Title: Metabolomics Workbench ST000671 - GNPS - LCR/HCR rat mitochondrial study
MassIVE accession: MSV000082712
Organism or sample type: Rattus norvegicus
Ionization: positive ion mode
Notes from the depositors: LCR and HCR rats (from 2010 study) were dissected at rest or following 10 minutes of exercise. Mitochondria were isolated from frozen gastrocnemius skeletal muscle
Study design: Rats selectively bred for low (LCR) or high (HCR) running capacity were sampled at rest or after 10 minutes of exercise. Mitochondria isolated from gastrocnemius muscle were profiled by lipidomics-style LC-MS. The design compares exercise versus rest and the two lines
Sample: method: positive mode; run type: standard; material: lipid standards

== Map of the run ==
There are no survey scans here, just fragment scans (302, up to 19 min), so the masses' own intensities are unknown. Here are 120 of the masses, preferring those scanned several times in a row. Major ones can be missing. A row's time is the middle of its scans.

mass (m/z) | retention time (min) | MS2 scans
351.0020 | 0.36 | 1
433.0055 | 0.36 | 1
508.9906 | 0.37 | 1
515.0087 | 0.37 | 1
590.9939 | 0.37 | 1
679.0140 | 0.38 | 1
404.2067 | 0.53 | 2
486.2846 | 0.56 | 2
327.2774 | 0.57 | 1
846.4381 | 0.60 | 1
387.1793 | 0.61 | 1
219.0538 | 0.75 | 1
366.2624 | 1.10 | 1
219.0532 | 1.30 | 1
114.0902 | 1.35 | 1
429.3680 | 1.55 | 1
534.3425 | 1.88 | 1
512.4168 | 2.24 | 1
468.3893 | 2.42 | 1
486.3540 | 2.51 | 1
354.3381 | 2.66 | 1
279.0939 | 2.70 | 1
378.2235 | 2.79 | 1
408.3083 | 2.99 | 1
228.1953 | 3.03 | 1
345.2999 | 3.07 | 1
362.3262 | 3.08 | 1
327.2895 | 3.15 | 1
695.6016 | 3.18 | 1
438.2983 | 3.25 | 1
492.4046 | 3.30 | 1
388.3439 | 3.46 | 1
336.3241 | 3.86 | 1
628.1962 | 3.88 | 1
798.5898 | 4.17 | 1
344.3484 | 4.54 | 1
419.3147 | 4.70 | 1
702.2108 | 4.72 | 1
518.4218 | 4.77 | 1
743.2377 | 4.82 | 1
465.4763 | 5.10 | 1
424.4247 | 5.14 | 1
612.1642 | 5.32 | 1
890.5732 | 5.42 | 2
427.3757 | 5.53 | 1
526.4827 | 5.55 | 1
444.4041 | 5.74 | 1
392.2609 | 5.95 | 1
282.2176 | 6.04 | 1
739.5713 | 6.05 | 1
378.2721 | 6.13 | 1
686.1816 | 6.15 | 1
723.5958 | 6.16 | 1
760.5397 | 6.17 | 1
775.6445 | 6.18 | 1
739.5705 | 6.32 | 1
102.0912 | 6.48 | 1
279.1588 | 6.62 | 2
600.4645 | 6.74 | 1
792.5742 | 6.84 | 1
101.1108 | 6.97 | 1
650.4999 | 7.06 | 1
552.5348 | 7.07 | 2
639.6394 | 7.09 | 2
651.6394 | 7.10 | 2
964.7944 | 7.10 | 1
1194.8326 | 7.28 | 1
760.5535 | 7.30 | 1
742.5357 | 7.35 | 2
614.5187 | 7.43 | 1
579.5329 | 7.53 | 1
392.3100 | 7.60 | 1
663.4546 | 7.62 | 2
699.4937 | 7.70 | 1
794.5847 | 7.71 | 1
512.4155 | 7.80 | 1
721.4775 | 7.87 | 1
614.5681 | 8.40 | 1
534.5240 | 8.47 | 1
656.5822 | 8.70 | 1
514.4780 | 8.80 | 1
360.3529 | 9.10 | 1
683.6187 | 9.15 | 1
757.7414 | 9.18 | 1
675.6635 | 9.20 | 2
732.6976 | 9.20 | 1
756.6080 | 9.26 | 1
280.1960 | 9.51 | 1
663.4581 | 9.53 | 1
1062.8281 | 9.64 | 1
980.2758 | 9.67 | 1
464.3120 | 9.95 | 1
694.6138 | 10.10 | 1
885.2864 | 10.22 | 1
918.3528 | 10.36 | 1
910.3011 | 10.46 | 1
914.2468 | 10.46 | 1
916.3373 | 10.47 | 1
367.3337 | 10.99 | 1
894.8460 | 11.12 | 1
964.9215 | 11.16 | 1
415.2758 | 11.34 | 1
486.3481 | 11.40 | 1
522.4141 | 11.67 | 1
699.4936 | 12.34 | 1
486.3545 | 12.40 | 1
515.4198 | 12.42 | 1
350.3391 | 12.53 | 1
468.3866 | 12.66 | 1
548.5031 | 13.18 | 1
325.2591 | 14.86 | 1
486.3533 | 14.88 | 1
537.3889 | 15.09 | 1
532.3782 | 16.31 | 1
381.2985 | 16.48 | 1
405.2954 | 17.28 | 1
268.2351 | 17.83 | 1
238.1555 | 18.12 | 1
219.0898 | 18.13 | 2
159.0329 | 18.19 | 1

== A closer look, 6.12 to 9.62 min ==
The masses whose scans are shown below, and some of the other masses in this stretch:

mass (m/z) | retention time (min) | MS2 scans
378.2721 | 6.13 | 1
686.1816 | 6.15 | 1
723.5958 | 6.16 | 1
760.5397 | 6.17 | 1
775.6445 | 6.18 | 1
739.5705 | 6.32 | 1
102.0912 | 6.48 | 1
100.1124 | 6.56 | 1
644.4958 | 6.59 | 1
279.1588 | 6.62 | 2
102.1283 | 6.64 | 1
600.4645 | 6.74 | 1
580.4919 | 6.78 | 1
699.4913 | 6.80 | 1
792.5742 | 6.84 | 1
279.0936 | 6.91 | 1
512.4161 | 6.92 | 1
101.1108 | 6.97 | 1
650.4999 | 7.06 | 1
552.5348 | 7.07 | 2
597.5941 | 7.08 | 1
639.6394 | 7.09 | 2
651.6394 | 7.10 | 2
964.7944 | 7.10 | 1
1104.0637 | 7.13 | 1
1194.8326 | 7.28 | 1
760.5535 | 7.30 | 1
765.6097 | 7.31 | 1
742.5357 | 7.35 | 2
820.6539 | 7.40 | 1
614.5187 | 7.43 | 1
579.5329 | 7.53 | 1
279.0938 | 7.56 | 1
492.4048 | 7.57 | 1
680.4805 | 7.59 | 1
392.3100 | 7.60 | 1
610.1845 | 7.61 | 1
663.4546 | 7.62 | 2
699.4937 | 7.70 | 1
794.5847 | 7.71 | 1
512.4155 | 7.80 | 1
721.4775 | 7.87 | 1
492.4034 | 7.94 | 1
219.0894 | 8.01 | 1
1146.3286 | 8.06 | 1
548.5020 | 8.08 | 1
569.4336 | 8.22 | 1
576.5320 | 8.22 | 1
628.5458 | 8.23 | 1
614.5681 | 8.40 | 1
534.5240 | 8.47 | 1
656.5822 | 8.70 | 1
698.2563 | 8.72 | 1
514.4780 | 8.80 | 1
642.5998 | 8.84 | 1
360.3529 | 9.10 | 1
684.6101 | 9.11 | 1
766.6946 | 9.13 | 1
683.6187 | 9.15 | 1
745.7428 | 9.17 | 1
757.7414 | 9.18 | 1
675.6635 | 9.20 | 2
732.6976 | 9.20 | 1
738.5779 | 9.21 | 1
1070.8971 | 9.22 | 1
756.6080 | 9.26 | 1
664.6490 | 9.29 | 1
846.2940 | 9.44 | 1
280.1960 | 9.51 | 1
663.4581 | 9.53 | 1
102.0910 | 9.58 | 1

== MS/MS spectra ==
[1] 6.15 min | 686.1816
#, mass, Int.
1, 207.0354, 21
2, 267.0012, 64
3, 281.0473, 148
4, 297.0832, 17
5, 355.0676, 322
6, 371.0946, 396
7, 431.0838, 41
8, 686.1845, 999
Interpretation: Formula candidates: C29H37NO16P+, score 0.33; C34H33NNaO13+, score 0.10.

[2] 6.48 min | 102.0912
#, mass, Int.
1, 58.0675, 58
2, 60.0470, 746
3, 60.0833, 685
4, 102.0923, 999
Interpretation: Ion formula probably C5H12NO+.

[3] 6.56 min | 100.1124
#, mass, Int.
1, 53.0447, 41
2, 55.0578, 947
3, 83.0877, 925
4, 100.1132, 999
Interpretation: Composition C6H14N+; not identified further.

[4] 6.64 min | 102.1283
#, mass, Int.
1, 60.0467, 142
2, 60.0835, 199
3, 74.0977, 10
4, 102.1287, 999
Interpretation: Ion formula probably C6H16N+.

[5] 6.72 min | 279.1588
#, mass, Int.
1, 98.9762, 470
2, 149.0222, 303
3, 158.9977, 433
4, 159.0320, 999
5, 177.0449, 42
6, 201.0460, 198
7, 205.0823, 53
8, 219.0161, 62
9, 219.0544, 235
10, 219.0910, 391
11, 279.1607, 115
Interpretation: Probably not a sample metabolite as such: calcium adduct ion, CaC10H27N2O4+. Confidence 0.73.

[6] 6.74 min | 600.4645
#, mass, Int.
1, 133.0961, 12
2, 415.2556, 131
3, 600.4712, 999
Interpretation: Tentatively Polidocanol, CCCCCCCCCCCCOCCOCCOCCOCCOCCOCCOCCOCCOCCO or a related isomer (C30H62O10, [M+NH4]+). This scan alone may not settle the call. Confidence 0.63.
Peaks: m/z 600.4712 C30H66NO10+ (precursor) | m/z 415.2556 C18H39O10+ (C12H27N lost)

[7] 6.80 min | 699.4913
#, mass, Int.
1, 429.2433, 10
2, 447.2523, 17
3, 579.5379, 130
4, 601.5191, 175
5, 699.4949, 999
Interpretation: Ion C37H73NaO8P+, likely [M+Na]+ of C37H73O8P; structure open. Confidence 0.80. Class: Glycerophospholipids.
Peaks: m/z 699.4949 C37H73NaO8P+ (precursor) | m/z 601.5191 C37H70NaO4+ (H3PO4 lost) | m/z 447.2523 C22H40O7P+

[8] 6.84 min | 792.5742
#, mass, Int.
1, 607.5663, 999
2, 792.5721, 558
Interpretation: Ion formula probably C42H83NO10P+. Confidence 0.87. Class: Glycerophospholipids. This scan alone may not settle the call.
Peaks: m/z 792.5721 C42H83NO10P+ (precursor) | m/z 607.5663 C39H75O4+ (C3H8NO6P lost)

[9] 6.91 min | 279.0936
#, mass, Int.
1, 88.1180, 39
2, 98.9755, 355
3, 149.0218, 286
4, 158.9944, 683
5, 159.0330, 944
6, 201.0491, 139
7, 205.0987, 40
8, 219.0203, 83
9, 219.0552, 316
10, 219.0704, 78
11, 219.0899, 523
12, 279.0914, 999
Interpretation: Likely metal adduct ion. Confidence 0.62.

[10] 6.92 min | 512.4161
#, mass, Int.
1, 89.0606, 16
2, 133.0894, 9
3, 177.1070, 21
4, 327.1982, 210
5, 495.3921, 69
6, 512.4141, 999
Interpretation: Mass differences fit NH3 to 495.3921. Small ions: 89.0606 C4H9O2+.

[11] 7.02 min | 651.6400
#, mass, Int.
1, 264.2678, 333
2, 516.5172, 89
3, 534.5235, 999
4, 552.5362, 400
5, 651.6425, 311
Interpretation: Lipid Cer 41:2;O2 (C41H79NO3, [M+NH4]+); chains and positions are not fixed. Confidence 0.91.
Peaks: m/z 651.6425 C41H83N2O3+ (precursor) | m/z 552.5362 C35H70NO3+ (C6H13N lost) | m/z 534.5235 C35H68NO2+ (C6H15NO lost) | m/z 264.2678 C18H34N+

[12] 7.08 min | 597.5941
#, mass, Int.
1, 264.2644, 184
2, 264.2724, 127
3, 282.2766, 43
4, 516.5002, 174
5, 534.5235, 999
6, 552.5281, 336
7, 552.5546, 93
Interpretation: Likely inorganic or metal-containing ion. Confidence 0.80.

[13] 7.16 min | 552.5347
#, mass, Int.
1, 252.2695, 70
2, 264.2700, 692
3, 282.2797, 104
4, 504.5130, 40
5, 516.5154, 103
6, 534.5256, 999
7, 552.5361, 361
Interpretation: The fragments point to ceramide: Cer 18:1;O2/17:0, C35H69NO3, [M+H]+.
Peaks: m/z 552.5361 C35H70NO3+ (precursor) | m/z 534.5256 C35H68NO2+ (H2O lost) | m/z 516.5154 C35H66NO+ (2 H2O lost) | m/z 504.5130 C34H66NO+ (CH4O2 lost) | m/z 282.2797 C18H36NO+ | m/z 264.2700 C18H34N+ | m/z 252.2695 C17H34N+

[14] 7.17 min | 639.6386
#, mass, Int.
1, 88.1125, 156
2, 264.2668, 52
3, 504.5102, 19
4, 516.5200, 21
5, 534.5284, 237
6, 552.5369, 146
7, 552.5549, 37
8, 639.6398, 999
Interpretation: Small ions: 88.1125 C5H14N+. Formula candidates: C40H83N2O3+, score 0.27.

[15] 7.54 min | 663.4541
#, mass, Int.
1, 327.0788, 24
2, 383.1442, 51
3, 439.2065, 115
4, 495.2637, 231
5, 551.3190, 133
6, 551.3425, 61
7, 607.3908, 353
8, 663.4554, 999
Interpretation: Tentatively Tris(2,4-di-tert-butylphenyl)phosphate, CC(C)(C)c1ccc(OP(=O)(Oc2ccc(C(C)(C)C)cc2C(C)(C)C)Oc2ccc(C(C)(C)C)cc2C(C)(C)C)c(C(C)(C)C)c1 or a related isomer (C42H63O4P, [M+H]+). Confidence 0.68. Class: Organic phosphoric acids and derivatives. This scan alone may not settle the call.
Candidates for C42H63O4P [M+H]+, with the chance of each: Tris(2,4-di-tert-butylphenyl)phosphate, CC(C)(C)c1ccc(OP(=O)(Oc2ccc(C(C)(C)C)cc2C(C)(C)C)Oc2ccc(C(C)(C)C)cc2C(C)(C)C)c(C(C)(C)C)c1 0.37 | CC(C)(C)c1cc(OP(=O)(Oc2ccc(C(C)(C)C)cc2C(C)(C)C)Oc2ccc(C(C)(C)C)cc2C(C)(C)C)cc(C(C)(C)C)c1 0.08 | tris[3,5-di(butan-2-yl)phenyl] phosphate, CCC(C)c1cc(OP(=O)(Oc2cc(C(C)CC)cc(C(C)CC)c2)Oc2cc(C(C)CC)cc(C(C)CC)c2)cc(C(C)CC)c1 0.06 | tris(2,5-ditert-butylphenyl) phosphate, CC(C)(C)c1ccc(C(C)(C)C)c(OP(=O)(Oc2cc(C(C)(C)C)ccc2C(C)(C)C)Oc2cc(C(C)(C)C)ccc2C(C)(C)C)c1 0.03 | none of these 0.46
Peaks: m/z 663.4554 C42H64O4P+ (precursor) | m/z 607.3908 C38H56O4P+ (C4H8 lost) | m/z 495.2637 C30H40O4P+ (C12H24 lost) | m/z 439.2065 C26H32O4P+

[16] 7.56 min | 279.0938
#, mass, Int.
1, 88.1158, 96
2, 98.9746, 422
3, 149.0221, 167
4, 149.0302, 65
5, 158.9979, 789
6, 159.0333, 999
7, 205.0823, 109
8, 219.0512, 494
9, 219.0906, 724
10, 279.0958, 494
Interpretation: Likely metal adduct ion. Confidence 0.62.

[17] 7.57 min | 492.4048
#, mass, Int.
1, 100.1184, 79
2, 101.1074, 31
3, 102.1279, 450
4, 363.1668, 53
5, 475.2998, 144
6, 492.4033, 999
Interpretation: Small ions: 102.1279 C6H16N+, 101.1074 C5H13N2+.

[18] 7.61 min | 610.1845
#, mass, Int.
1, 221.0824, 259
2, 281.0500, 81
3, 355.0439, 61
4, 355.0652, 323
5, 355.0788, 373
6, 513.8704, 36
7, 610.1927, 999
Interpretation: Likely siloxane background ion. This scan alone may not settle the call. Confidence 0.91.

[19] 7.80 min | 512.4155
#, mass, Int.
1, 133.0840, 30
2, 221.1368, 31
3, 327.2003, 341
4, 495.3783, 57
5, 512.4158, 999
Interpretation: Ion formula probably C26H58NO8+. This spectrum alone may not be enough to confirm it. Confidence 0.70.
Candidates for C26H54O8 [M+NH4]+, with the chance of each: Dodecylheptaglycol, CCCCCCCCCCCCOCCOCCOCCOCCOCCOCCOCCO 0.39 | none of these 0.61
Peaks: m/z 512.4158 C26H58NO8+ (precursor) | m/z 327.2003 C14H31O8+ (C12H27N lost)

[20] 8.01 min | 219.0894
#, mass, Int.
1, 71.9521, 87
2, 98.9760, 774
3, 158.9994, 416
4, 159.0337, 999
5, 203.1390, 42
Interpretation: Likely metal adduct ion. Confidence 0.71.

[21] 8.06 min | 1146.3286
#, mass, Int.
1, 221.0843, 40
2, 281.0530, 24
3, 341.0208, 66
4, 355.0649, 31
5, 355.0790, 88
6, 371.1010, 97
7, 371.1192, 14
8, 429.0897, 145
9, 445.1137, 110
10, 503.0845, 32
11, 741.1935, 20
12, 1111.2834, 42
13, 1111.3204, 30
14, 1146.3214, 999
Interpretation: Likely siloxane background ion. Confidence 0.95.

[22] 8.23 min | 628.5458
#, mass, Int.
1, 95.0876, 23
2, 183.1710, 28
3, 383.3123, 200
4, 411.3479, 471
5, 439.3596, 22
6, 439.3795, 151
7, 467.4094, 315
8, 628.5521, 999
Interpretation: Ion formula probably C37H74NO6+.
Peaks: m/z 628.5521 C37H74NO6+ (precursor) | m/z 467.4094 C29H55O4+ (C8H19NO2 lost) | m/z 439.3795 C27H51O4+ (C10H23NO2 lost) | m/z 411.3479 C25H47O4+

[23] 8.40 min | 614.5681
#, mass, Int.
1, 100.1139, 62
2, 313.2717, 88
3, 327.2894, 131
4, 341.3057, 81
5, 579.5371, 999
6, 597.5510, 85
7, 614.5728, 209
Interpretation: Ion formula probably C37H76NO5+.
Peaks: m/z 614.5728 C37H76NO5+ (precursor) | m/z 579.5371 C37H71O4+ (H2O + NH3 lost) | m/z 341.3057 C21H41O3+ | m/z 327.2894 C20H39O3+ | m/z 313.2717 C19H37O3+

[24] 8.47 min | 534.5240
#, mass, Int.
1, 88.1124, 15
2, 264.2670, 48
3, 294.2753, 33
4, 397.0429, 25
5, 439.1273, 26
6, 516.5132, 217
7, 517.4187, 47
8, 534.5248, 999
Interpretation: Ion C35H68NO2+, likely [M+H-H2O]+ of C35H69NO3; structure open. Confidence 0.88. Class: Sphingolipids. This scan alone may not settle the call.
Peaks: m/z 534.5248 C35H68NO2+ (precursor) | m/z 516.5132 C35H66NO+ (H2O lost) | m/z 264.2670 C18H34N+ | m/z 88.1124 C5H14N+

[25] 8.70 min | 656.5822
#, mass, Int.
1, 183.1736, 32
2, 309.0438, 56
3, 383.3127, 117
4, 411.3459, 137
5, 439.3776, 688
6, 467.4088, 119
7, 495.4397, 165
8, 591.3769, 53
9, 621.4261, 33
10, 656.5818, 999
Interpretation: triacylglycerol; TG 36:0; C39H74O6; [M+NH4]+. Only the total of carbons and double bonds is known.
Peaks: m/z 656.5818 C39H78NO6+ (precursor) | m/z 495.4397 C31H59O4+ (C8H19NO2 lost) | m/z 467.4088 C29H55O4+ (C10H23NO2 lost) | m/z 439.3776 C27H51O4+ | m/z 411.3459 C25H47O4+ | m/z 183.1736 C12H23O+

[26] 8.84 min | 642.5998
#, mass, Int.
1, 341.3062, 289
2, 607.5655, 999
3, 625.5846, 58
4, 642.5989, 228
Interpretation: Ion formula probably C39H80NO5+.
Peaks: m/z 642.5989 C39H80NO5+ (precursor) | m/z 607.5655 C39H75O4+ (H2O + NH3 lost) | m/z 341.3062 C21H41O3+

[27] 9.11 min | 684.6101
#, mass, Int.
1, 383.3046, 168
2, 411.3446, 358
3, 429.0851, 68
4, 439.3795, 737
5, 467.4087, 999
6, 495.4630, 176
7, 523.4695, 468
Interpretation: Lipid: TG 38:0 (C41H78O6, [M+NH4]+). Only the total of carbons and double bonds is known.
Peaks: m/z 523.4695 C33H63O4+ (C8H19NO2 lost) | m/z 467.4087 C29H55O4+ | m/z 439.3795 C27H51O4+ | m/z 411.3446 C25H47O4+

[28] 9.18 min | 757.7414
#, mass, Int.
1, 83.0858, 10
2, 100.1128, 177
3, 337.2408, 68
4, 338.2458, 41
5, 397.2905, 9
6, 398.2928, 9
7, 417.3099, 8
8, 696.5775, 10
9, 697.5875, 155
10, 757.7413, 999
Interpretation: Small ions: 100.1128 C6H14N+, 83.0858 C6H11+.

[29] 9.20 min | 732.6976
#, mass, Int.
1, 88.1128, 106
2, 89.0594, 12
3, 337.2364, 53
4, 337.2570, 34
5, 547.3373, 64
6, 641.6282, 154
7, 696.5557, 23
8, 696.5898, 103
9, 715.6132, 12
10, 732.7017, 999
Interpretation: Small ions: 89.0594 C4H9O2+, 88.1128 C5H14N+.

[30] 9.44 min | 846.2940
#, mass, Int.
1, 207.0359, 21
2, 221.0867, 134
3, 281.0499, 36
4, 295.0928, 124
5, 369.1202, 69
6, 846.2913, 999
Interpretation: Likely siloxane background ion. This scan alone may not settle the call. Confidence 0.93.

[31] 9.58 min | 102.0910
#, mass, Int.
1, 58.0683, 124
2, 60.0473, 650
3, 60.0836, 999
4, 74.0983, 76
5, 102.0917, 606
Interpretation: Ion formula probably C5H12NO+.

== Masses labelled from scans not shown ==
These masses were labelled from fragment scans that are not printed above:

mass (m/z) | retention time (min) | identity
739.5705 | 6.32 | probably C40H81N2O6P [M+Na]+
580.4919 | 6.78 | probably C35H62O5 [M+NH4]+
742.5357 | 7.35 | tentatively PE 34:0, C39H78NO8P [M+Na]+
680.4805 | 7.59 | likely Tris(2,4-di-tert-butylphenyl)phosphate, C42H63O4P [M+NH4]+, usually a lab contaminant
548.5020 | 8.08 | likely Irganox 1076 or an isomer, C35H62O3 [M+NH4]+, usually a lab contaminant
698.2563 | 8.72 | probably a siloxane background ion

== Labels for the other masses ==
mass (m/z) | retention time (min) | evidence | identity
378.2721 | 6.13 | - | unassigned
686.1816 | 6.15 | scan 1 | unassigned
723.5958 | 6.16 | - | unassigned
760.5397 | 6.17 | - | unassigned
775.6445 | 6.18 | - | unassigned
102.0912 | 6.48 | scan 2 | tentatively C5H12NO+
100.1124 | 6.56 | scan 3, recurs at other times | probably C6H14N+ (perhaps background, or a peak's tail)
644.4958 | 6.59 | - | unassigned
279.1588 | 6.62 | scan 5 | probably a calcium adduct ion
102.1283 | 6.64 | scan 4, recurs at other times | tentatively C6H16N+ (perhaps background, or a peak's tail)
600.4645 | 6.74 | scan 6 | tentatively Polidocanol or an isomer, C30H62O10 [M+NH4]+, usually a lab contaminant
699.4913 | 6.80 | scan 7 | probably C37H73O8P [M+Na]+
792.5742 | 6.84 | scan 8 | tentatively C42H83NO10P+
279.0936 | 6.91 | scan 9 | probably a metal adduct ion
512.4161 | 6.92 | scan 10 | unassigned
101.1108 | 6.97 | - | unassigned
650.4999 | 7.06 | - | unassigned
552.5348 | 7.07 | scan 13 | Cer 18:1;O2/17:0, C35H69NO3 [M+H]+
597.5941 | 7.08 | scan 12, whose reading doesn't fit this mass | unassigned
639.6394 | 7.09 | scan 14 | unassigned
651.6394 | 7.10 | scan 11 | Cer 41:2;O2, C41H79NO3 [M+NH4]+
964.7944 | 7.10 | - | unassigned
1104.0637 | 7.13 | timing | probably [2M+H]+ of the molecule that gives 552.5348 (Cer 18:1;O2/17:0)
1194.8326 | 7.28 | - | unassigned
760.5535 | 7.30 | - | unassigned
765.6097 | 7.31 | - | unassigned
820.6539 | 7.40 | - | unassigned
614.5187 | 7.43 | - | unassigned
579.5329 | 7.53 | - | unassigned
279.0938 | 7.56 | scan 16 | probably a metal adduct ion
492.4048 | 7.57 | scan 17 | unassigned
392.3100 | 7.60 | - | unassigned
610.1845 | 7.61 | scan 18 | probably a siloxane background ion
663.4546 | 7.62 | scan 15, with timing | probably [M+H]+ of the molecule that gives 680.4805 (likely Tris(2,4-di-tert-butylphenyl)phosphate), usually a lab contaminant
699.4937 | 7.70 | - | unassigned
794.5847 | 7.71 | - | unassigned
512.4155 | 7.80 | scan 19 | tentatively C26H58NO8+
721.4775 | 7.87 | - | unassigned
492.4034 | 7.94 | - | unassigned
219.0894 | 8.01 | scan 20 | probably a metal adduct ion
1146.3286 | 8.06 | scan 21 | probably a siloxane background ion
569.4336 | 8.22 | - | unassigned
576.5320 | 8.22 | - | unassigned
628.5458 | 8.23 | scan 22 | tentatively C37H74NO6+
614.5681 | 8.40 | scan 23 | tentatively C37H76NO5+
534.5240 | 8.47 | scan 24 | probably C35H69NO3 [M+H-H2O]+
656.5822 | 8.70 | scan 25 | TG 36:0, C39H74O6 [M+NH4]+
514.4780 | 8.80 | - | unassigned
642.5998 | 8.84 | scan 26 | tentatively C39H80NO5+
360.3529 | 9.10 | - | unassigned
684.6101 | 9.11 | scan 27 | TG 38:0, C41H78O6 [M+NH4]+
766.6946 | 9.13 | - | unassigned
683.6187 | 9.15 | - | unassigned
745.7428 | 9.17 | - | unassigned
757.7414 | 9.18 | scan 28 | unassigned
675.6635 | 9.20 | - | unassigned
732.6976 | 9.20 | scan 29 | unassigned
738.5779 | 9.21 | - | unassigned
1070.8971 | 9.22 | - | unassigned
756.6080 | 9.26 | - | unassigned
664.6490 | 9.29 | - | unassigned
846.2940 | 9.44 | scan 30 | probably a siloxane background ion
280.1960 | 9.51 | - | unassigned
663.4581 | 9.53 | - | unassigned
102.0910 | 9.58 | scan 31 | tentatively C5H12NO+

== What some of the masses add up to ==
- At 7.07 min, 2 masses probably come from one molecule, Cer 18:1;O2/17:0 (C35H69NO3): 552.5348 [M+H]+ and 1104.0637 [2M+H]+.
- At 7.59 min, 2 masses probably come from one molecule, likely Tris(2,4-di-tert-butylphenyl)phosphate (C42H63O4P), usually a lab contaminant: 680.4805 [M+NH4]+ and 663.4546 [M+H]+.